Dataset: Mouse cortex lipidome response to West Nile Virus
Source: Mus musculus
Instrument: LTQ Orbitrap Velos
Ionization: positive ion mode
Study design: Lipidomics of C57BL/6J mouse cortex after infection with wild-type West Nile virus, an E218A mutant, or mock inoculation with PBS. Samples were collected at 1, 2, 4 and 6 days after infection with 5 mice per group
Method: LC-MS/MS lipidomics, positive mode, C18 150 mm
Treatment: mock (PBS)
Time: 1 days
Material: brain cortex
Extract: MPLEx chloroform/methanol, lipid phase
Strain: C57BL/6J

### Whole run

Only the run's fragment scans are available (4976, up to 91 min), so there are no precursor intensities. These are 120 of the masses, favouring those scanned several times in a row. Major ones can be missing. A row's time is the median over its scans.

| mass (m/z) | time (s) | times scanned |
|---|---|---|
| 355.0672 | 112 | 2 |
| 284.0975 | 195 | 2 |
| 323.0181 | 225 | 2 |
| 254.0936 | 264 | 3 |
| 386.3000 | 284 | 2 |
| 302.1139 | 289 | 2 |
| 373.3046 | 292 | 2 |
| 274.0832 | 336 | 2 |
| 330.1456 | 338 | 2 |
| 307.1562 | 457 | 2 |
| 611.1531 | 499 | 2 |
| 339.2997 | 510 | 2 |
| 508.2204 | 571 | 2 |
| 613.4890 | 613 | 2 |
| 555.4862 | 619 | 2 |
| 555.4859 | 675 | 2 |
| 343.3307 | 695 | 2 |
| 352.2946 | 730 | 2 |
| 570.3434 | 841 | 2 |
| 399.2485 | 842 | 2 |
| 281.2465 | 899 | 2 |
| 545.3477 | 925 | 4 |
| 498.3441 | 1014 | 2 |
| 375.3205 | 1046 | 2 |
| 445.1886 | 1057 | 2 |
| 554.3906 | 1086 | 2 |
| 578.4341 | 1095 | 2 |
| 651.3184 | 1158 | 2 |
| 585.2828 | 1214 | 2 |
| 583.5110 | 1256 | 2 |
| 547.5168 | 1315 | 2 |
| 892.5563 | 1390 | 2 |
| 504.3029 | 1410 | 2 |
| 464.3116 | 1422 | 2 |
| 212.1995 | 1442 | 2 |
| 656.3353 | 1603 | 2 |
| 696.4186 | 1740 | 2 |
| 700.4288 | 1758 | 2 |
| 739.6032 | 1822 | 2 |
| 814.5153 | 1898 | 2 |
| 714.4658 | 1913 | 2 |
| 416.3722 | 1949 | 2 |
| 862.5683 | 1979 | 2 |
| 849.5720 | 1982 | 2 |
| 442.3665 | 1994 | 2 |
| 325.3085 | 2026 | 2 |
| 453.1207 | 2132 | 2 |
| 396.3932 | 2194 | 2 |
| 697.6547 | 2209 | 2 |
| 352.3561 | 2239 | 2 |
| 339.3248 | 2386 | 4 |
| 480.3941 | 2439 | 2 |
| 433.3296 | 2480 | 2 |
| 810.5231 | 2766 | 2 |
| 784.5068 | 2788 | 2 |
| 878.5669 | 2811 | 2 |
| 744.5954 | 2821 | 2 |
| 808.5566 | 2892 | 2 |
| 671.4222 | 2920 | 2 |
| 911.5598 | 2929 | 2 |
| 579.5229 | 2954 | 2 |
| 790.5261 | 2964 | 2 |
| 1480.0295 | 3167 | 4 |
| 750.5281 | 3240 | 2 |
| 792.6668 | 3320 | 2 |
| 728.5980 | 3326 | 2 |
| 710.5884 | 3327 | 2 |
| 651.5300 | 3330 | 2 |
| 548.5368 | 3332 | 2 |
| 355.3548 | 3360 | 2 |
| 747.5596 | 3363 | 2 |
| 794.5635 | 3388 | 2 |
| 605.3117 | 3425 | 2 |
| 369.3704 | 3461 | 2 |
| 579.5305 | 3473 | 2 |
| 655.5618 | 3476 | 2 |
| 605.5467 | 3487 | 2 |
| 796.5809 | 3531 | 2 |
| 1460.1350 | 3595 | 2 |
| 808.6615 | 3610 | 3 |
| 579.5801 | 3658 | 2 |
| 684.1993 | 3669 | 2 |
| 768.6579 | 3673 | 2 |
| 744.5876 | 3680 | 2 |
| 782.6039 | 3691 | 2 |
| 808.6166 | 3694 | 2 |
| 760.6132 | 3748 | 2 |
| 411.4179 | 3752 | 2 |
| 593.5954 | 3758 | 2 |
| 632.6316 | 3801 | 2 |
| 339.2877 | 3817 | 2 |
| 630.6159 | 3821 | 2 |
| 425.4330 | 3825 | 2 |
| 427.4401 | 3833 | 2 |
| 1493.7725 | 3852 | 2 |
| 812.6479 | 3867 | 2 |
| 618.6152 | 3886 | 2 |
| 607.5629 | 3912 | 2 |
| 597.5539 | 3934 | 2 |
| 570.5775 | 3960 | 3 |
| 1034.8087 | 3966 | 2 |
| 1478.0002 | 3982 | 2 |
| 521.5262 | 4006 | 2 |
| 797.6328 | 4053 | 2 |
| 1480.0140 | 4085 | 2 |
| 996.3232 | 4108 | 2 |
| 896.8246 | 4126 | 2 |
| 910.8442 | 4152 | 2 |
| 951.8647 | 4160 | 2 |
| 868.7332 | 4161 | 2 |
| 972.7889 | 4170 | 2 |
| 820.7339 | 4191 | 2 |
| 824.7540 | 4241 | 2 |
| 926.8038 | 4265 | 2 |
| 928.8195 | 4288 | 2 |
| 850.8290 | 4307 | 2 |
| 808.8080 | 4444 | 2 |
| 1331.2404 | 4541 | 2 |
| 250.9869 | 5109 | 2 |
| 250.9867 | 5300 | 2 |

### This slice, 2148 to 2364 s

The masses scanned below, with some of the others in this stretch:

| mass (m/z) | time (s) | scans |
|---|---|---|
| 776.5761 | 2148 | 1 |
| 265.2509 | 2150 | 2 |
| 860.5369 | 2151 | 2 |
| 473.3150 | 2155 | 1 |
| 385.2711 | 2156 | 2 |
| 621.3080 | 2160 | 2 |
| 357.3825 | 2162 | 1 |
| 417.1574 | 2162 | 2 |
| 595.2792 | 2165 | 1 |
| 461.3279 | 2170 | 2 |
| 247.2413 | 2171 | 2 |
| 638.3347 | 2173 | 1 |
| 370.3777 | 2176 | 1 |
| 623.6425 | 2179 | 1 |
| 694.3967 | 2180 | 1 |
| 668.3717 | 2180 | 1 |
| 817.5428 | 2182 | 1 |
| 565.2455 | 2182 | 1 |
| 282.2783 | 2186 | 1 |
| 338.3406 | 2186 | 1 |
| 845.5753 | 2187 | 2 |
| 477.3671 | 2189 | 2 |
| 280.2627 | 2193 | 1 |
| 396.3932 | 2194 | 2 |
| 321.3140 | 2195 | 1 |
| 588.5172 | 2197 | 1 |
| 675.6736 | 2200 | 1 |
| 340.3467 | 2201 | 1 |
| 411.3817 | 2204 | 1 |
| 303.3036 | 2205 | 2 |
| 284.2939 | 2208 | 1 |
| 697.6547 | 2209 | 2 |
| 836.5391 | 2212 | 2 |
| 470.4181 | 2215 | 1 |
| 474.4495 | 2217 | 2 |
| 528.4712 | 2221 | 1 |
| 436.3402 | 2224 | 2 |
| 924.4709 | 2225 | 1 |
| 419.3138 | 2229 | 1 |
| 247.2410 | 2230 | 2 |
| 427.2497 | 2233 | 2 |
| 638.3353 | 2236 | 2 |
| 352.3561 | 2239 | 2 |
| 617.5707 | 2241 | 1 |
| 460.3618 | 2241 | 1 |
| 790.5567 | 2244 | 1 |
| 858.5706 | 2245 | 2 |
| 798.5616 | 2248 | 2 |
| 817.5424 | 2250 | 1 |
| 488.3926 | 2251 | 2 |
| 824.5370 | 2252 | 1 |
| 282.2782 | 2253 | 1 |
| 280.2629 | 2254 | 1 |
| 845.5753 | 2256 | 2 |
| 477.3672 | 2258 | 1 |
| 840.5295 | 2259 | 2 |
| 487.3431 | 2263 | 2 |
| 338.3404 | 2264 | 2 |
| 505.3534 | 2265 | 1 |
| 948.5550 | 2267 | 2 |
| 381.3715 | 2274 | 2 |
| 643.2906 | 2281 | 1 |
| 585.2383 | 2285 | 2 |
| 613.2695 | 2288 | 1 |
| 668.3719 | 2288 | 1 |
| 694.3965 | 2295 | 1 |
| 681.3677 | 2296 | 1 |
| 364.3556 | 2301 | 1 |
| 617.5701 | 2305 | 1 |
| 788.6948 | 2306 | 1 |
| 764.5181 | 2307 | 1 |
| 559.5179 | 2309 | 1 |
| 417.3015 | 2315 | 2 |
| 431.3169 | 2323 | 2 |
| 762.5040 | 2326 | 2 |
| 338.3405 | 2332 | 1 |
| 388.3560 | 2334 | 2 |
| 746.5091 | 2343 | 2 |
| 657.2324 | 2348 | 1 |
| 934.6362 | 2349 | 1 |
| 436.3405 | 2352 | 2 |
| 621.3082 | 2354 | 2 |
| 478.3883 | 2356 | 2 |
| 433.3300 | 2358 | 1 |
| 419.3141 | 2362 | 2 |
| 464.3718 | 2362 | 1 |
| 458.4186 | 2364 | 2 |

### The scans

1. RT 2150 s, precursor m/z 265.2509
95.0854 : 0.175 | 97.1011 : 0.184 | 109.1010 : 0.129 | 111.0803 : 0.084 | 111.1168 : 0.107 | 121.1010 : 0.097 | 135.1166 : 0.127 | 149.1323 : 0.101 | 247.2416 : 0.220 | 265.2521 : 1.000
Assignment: The ion is C18H33O+.
Annotated peaks: 265.2521: C18H33O+ precursor; 247.2416: C18H31+ (H2O lost); 149.1323: C11H17+; 135.1166: C10H15+; 121.1010: C9H13+; 111.1168: C8H15+; 111.0803: C7H11O+; 109.1010: C8H13+; 97.1011: C7H13+; 95.0854: C7H11+

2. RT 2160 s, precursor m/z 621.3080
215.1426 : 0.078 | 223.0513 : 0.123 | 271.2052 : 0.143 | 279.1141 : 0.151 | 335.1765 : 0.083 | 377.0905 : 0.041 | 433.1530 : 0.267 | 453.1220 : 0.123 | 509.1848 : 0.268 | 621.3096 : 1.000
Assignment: Ion C33H51O7P2+, likely [M+H]+ of C33H50O7P2; structure open.
Annotated peaks: 621.3096: C33H51O7P2+ precursor; 509.1848: C25H35O7P2+; 453.1220: C21H27O7P2+; 433.1530: C19H31O7P2+; 377.0905: C15H23O7P2+; 335.1765: C19H28O3P+; 279.1141: C15H20O3P+; 271.2052: C19H27O+; 223.0513: C11H12O3P+; 215.1426: C15H19O+

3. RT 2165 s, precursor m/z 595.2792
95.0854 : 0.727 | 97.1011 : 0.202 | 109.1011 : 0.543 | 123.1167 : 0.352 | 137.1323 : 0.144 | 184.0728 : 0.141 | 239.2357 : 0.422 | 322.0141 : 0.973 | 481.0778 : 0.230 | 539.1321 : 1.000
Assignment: Low-mass fragments fit 137.1323 C10H17+, 123.1167 C9H15+, 109.1011 C8H13+, 97.1011 C7H13+, 95.0854 C7H11+.

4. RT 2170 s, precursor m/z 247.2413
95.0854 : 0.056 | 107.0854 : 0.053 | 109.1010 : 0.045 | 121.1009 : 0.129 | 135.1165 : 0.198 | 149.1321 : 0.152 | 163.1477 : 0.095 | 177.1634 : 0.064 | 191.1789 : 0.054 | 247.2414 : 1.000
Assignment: The ion is C18H31+.
Annotated peaks: 247.2414: C18H31+ precursor; 191.1789: C14H23+ (C4H8 lost); 177.1634: C13H21+ (C5H10 lost); 163.1477: C12H19+ (C6H12 lost); 149.1321: C11H17+ (C7H14 lost); 135.1165: C10H15+; 121.1009: C9H13+; 109.1010: C8H13+; 107.0854: C8H11+; 95.0854: C7H11+

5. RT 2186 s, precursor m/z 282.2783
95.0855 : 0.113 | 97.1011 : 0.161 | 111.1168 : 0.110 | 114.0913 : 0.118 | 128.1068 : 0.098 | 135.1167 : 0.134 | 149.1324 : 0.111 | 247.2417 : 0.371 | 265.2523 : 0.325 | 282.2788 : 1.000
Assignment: A weak lead: FA 18:1 amide, C18H35NO, [M+H]+.
Annotated peaks: 282.2788: C18H36NO+ precursor; 265.2523: C18H33O+ (NH3 lost); 247.2417: C18H31+ (H2O + NH3 lost); 149.1324: C11H17+; 135.1167: C10H15+; 128.1068: C7H14NO+; 114.0913: C6H12NO+; 111.1168: C8H15+; 97.1011: C7H13+; 95.0855: C7H11+

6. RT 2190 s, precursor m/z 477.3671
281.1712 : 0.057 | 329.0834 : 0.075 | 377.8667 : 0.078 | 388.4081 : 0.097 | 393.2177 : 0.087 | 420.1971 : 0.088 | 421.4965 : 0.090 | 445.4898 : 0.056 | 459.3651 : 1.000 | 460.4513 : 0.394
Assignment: Tentative composition C28H49N2O4+. This scan alone may not settle the call.

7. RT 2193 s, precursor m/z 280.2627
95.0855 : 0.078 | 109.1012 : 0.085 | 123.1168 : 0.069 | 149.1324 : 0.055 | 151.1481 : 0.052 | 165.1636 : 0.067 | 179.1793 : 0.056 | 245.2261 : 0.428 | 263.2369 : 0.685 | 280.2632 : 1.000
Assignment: The ion is C18H34NO+.
Annotated peaks: 280.2632: C18H34NO+ precursor; 263.2369: C18H31O+ (NH3 lost); 245.2261: C18H29+ (H2O + NH3 lost); 179.1793: C13H23+; 165.1636: C12H21+; 151.1481: C11H19+; 149.1324: C11H17+; 123.1168: C9H15+; 109.1012: C8H13+; 95.0855: C7H11+

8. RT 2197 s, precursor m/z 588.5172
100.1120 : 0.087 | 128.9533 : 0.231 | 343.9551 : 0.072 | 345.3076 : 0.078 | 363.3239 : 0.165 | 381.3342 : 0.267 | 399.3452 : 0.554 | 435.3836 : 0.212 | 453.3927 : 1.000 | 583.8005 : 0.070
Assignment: Low-mass fragments fit 100.1120 C6H14N+.

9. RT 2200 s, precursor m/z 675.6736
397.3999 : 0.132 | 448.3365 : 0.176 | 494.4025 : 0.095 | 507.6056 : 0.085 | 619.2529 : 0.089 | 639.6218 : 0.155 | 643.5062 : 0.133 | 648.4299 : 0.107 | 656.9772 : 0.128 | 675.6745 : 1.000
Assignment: Tentative composition C44H87N2O2+. This ion alone may not settle the call.

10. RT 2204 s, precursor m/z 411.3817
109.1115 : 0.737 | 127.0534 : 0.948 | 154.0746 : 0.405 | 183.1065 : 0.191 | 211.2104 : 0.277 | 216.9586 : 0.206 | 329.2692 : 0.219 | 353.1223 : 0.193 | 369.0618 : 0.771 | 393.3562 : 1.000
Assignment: Tentative composition C26H51O3+. This scan alone may not settle the call. Some main peaks are unassigned, so the spectrum may be mixed.

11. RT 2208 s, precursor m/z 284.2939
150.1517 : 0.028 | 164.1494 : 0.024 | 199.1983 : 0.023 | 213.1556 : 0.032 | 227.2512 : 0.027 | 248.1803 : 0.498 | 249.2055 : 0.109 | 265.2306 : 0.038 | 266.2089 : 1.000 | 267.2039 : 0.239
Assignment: Tentative composition C18H38NO+. Some main peaks are unassigned, so the spectrum may be mixed.

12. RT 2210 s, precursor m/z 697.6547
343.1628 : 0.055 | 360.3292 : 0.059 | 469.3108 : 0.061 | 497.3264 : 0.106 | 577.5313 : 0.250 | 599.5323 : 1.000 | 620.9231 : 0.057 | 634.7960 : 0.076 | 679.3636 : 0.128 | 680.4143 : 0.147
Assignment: Tentative composition C44H86N2NaO2+. This ion alone may not settle the call. Some main peaks are unassigned, so the spectrum may be mixed.

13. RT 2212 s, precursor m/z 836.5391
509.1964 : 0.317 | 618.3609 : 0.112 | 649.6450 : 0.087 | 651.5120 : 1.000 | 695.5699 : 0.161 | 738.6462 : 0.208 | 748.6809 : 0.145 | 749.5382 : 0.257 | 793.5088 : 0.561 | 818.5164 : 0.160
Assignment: The ion is C46H79NO10P+. This scan alone may not settle the call.

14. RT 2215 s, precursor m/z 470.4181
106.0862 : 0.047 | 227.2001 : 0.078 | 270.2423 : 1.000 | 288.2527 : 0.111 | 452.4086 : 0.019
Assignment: The ion is C28H56NO4+.
Annotated peaks: 288.2527: C16H34NO3+; 270.2423: C16H32NO2+; 227.2001: C14H27O2+; 106.0862: C4H12NO2+

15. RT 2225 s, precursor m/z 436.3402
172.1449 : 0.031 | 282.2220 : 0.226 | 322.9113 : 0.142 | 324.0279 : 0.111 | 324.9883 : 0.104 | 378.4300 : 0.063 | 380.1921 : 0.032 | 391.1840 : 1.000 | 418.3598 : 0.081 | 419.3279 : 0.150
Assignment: Tentative composition C26H46NO4+. Some main peaks are unassigned, so the spectrum may be mixed.

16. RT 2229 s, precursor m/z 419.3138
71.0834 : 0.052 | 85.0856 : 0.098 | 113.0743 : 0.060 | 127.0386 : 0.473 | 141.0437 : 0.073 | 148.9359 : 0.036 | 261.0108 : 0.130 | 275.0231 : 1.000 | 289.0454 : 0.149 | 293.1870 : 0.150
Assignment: Tentative composition C26H43O4+. This ion alone may not settle the call. Some main peaks are unassigned, so the spectrum may be mixed.

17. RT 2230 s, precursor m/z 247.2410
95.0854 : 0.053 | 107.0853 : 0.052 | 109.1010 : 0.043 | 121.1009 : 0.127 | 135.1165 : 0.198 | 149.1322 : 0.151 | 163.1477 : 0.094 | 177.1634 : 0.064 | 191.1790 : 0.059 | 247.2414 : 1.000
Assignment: The ion is C18H31+.
Annotated peaks: 247.2414: C18H31+ precursor; 191.1790: C14H23+ (C4H8 lost); 177.1634: C13H21+ (C5H10 lost); 163.1477: C12H19+ (C6H12 lost); 149.1322: C11H17+ (C7H14 lost); 135.1165: C10H15+; 121.1009: C9H13+; 109.1010: C8H13+; 107.0853: C8H11+; 95.0854: C7H11+

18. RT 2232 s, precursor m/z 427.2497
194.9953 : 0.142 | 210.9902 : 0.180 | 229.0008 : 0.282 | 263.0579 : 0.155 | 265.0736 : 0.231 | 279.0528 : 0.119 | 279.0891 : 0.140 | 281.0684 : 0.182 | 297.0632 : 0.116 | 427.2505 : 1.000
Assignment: No confident match or formula.

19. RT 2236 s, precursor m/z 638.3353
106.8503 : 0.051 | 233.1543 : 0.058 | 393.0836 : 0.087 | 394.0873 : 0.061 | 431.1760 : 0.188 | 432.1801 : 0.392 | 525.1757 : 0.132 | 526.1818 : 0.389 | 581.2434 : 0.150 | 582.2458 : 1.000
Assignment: Tentative composition C33H54NO7P2+. This ion alone may not settle the call. Some main peaks are unassigned, so the spectrum may be mixed.

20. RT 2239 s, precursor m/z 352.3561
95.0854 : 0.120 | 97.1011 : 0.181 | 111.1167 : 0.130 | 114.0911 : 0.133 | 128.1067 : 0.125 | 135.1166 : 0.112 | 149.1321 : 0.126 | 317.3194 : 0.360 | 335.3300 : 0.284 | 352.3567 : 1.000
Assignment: A weak lead: FA 23:1 amide, C23H45NO, [M+H]+.
Annotated peaks: 352.3567: C23H46NO+ precursor; 335.3300: C23H43O+ (NH3 lost); 317.3194: C23H41+ (H2O + NH3 lost); 149.1321: C11H17+; 135.1166: C10H15+; 128.1067: C7H14NO+; 114.0911: C6H12NO+; 111.1167: C8H15+; 97.1011: C7H13+; 95.0854: C7H11+

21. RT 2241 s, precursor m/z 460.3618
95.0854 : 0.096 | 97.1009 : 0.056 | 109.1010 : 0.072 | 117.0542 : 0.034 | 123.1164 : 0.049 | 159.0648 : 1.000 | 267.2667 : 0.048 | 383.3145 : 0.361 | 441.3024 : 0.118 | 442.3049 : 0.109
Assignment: Tentative composition C25H50NO6+.
Annotated peaks: 383.3145: C23H43O4+ (C2H7NO2 lost); 267.2667: C18H35O+; 159.0648: C7H11O4+; 123.1164: C9H15+; 109.1010: C8H13+; 97.1009: C7H13+; 95.0854: C7H11+

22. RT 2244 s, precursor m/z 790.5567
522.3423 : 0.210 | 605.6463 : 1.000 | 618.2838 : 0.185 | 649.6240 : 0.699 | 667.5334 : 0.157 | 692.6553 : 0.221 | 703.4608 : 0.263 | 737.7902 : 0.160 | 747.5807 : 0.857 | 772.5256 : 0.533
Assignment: Tentative composition C42H81NO10P+. This scan alone may not settle the call.

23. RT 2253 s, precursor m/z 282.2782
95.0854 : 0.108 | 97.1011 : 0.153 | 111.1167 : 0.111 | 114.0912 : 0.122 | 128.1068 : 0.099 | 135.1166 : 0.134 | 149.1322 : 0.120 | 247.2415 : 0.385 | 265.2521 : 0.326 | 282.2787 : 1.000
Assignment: A weak lead: FA 18:1 amide, C18H35NO, [M+H]+.
Annotated peaks: 282.2787: C18H36NO+ precursor; 265.2521: C18H33O+ (NH3 lost); 247.2415: C18H31+ (H2O + NH3 lost); 149.1322: C11H17+; 135.1166: C10H15+; 128.1068: C7H14NO+; 114.0912: C6H12NO+; 111.1167: C8H15+; 97.1011: C7H13+; 95.0854: C7H11+

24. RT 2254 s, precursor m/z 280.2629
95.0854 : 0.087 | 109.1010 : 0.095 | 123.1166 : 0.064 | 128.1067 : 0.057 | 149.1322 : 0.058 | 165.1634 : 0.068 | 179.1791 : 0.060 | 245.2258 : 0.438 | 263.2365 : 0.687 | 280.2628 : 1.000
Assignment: The ion is C18H34NO+.
Annotated peaks: 280.2628: C18H34NO+ precursor; 263.2365: C18H31O+ (NH3 lost); 245.2258: C18H29+ (H2O + NH3 lost); 179.1791: C13H23+; 165.1634: C12H21+; 149.1322: C11H17+; 128.1067: C7H14NO+; 123.1166: C9H15+; 109.1010: C8H13+; 95.0854: C7H11+

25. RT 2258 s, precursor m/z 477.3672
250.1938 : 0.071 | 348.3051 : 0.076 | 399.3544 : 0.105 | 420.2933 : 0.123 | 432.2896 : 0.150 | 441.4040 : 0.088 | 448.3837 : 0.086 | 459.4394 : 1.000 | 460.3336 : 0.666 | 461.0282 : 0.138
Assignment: Tentative composition C28H49N2O4+. This scan alone may not settle the call.

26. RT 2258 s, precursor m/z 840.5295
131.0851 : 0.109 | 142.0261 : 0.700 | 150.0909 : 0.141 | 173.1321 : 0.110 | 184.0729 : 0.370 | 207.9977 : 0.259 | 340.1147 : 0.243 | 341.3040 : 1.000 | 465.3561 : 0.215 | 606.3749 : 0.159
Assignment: Low-mass fragments fit 173.1321 C13H17+, 131.0851 C10H11+.

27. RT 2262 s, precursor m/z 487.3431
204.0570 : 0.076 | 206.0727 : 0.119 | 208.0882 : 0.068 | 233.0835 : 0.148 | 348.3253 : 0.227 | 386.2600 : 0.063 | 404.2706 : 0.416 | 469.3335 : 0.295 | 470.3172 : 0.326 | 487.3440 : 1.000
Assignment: Tentative formulas, best first: C30H48ClN2O+ 0.31. Losses from the precursor: NH3 to 470.3172, H2O to 469.3335.

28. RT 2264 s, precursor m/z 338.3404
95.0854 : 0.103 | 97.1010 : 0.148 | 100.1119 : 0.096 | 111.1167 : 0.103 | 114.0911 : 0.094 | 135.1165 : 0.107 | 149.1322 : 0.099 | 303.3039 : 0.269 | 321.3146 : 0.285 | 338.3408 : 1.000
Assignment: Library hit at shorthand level: FA 22:1 amide | C22H43NO | [M+H]+.
Annotated peaks: 338.3408: C22H44NO+ precursor; 321.3146: C22H41O+ (NH3 lost); 303.3039: C22H39+ (H2O + NH3 lost); 149.1322: C11H17+; 135.1165: C10H15+; 114.0911: C6H12NO+; 111.1167: C8H15+; 97.1010: C7H13+

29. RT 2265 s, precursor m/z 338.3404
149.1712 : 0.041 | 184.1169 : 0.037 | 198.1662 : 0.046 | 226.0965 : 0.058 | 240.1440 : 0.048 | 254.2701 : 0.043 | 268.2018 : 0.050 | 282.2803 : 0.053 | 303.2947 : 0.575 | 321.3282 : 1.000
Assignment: The ion is C22H44NO+. This scan alone may not settle the call. Some main peaks are unassigned, so the spectrum may be mixed.

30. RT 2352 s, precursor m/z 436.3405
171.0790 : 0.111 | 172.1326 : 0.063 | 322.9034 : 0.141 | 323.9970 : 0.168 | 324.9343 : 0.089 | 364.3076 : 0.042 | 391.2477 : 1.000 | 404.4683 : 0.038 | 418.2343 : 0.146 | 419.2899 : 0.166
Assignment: Tentative composition C26H46NO4+. This scan alone may not settle the call. Some main peaks are unassigned, so the spectrum may be mixed.

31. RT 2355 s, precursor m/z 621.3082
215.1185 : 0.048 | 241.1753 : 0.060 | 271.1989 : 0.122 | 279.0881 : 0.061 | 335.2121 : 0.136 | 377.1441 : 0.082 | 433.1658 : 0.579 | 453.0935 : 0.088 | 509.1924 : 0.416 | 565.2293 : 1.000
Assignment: The ion is C33H51O7P2+. This scan alone may not settle the call.

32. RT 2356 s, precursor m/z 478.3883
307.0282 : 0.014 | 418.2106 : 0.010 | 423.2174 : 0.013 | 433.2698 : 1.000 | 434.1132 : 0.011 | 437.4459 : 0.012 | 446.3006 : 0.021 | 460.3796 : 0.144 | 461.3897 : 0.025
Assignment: Tentative composition C29H52NO4+. This scan alone may not settle the call. Some main peaks are unassigned, so the spectrum may be mixed.

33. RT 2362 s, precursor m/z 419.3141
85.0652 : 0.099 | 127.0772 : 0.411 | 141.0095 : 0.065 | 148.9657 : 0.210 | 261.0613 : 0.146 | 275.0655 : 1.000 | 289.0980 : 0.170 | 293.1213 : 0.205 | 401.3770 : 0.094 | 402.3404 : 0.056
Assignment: The ion is C26H43O4+. This scan alone may not settle the call. Some main peaks are unassigned, so the spectrum may be mixed.

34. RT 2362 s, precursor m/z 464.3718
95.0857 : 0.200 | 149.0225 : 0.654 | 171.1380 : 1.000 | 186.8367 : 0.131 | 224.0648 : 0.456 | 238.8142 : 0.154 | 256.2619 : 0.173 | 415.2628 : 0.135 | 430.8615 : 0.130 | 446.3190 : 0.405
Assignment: Tentative composition C28H50NO4+.
Ranked candidates for C28H46O4 [M+NH4]+: 0.09 Didecyl phthalate, CCCCCCCCCCOC(=O)c1ccccc1C(=O)OCCCCCCCCCC; 0.03 bis(2-propylheptyl) benzene-1,2-dicarboxylate, CCCCCC(CCC)COC(=O)c1ccccc1C(=O)OCC(CCC)CCCCC; 0.88 something else
Annotated peaks: 256.2619: C16H34NO+; 171.1380: C10H19O2+; 149.0225: C8H5O3+; 95.0857: C7H11+

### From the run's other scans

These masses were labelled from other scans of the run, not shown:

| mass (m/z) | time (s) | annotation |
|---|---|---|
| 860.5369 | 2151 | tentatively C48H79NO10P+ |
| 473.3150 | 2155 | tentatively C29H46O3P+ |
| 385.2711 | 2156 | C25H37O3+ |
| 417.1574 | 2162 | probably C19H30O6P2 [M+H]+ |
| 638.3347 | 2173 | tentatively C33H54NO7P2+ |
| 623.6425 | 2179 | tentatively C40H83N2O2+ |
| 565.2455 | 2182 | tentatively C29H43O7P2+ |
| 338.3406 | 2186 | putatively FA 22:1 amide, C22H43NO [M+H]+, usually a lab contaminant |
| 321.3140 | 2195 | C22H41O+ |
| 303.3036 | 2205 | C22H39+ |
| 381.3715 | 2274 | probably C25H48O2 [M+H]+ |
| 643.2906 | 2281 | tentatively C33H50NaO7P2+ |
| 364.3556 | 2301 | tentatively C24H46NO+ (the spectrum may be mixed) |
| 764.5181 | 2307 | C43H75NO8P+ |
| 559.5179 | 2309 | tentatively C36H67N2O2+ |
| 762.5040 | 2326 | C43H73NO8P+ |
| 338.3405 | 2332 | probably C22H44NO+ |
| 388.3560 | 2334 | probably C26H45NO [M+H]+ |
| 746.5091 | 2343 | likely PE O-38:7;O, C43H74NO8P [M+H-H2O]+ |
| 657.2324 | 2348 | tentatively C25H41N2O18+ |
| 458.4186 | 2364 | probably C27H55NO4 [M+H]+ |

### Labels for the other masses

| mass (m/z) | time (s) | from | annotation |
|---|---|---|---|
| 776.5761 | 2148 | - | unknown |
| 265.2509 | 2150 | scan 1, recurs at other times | C18H33O+ (perhaps background, or a peak's tail) |
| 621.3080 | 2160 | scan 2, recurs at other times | probably C33H50O7P2 [M+H]+ (perhaps background, or a peak's tail) |
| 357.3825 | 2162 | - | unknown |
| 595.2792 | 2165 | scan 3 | unknown |
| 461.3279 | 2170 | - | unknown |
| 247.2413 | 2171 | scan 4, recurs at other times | C18H31+ (perhaps background, or a peak's tail) |
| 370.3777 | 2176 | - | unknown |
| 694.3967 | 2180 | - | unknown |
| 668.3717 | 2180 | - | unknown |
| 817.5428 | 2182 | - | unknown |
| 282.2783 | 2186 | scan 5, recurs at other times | tentatively FA 18:1 amide, C18H35NO [M+H]+, usually a lab contaminant (perhaps background, or a peak's tail) |
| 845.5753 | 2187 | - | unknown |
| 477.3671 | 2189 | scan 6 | tentatively C28H49N2O4+ |
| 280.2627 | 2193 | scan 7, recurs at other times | C18H34NO+ (perhaps background, or a peak's tail) |
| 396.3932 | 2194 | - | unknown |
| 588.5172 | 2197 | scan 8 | unknown |
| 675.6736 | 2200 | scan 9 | tentatively C44H87N2O2+ |
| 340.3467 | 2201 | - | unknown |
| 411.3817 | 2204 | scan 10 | tentatively C26H51O3+ (the spectrum may be mixed) |
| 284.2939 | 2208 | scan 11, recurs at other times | tentatively C18H38NO+ (the spectrum may be mixed) (perhaps background, or a peak's tail) |
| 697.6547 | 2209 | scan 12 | tentatively C44H86N2NaO2+ (the spectrum may be mixed) |
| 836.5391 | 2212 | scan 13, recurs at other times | probably C46H79NO10P+ (perhaps background, or a peak's tail) |
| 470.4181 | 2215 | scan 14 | C28H56NO4+ |
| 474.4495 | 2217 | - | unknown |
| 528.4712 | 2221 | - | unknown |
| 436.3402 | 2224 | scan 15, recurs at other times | tentatively C26H46NO4+ (the spectrum may be mixed) (perhaps background, or a peak's tail) |
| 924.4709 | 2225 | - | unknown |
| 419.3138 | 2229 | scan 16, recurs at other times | tentatively C26H43O4+ (the spectrum may be mixed) (perhaps background, or a peak's tail) |
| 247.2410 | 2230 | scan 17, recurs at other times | C18H31+ (perhaps background, or a peak's tail) |
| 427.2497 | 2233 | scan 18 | unknown |
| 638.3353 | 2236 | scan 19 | tentatively C33H54NO7P2+ (the spectrum may be mixed) |
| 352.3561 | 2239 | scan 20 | tentatively FA 23:1 amide, C23H45NO [M+H]+, usually a lab contaminant |
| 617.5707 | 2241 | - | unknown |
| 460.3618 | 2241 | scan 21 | tentatively C25H50NO6+ |
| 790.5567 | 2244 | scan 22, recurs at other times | tentatively C42H81NO10P+ (perhaps background, or a peak's tail) |
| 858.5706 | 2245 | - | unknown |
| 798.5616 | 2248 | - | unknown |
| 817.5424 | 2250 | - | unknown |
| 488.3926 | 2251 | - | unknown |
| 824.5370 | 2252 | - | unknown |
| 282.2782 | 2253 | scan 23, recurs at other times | tentatively FA 18:1 amide, C18H35NO [M+H]+, usually a lab contaminant (perhaps background, or a peak's tail) |
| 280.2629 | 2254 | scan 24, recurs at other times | C18H34NO+ (perhaps background, or a peak's tail) |
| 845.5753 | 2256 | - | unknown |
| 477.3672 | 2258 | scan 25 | tentatively C28H49N2O4+ |
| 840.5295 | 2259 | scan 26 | unknown |
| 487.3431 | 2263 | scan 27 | unknown |
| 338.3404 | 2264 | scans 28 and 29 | putatively FA 22:1 amide, C22H43NO [M+H]+, usually a lab contaminant |
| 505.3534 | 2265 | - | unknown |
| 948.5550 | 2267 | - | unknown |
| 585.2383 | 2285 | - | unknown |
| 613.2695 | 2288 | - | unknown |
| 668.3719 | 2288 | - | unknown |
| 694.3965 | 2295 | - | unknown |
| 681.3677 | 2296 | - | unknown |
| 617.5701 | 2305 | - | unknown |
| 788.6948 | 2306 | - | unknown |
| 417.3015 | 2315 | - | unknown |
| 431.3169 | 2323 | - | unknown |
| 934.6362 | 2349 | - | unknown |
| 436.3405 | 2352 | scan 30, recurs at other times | tentatively C26H46NO4+ (the spectrum may be mixed) (perhaps background, or a peak's tail) |
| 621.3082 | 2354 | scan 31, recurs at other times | probably C33H51O7P2+ (perhaps background, or a peak's tail) |
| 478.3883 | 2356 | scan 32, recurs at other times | tentatively C29H52NO4+ (the spectrum may be mixed) (perhaps background, or a peak's tail) |
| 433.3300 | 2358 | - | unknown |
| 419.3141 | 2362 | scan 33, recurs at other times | probably C26H43O4+ (the spectrum may be mixed) (perhaps background, or a peak's tail) |
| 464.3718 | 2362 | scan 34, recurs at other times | tentatively C28H50NO4+ (perhaps background, or a peak's tail) |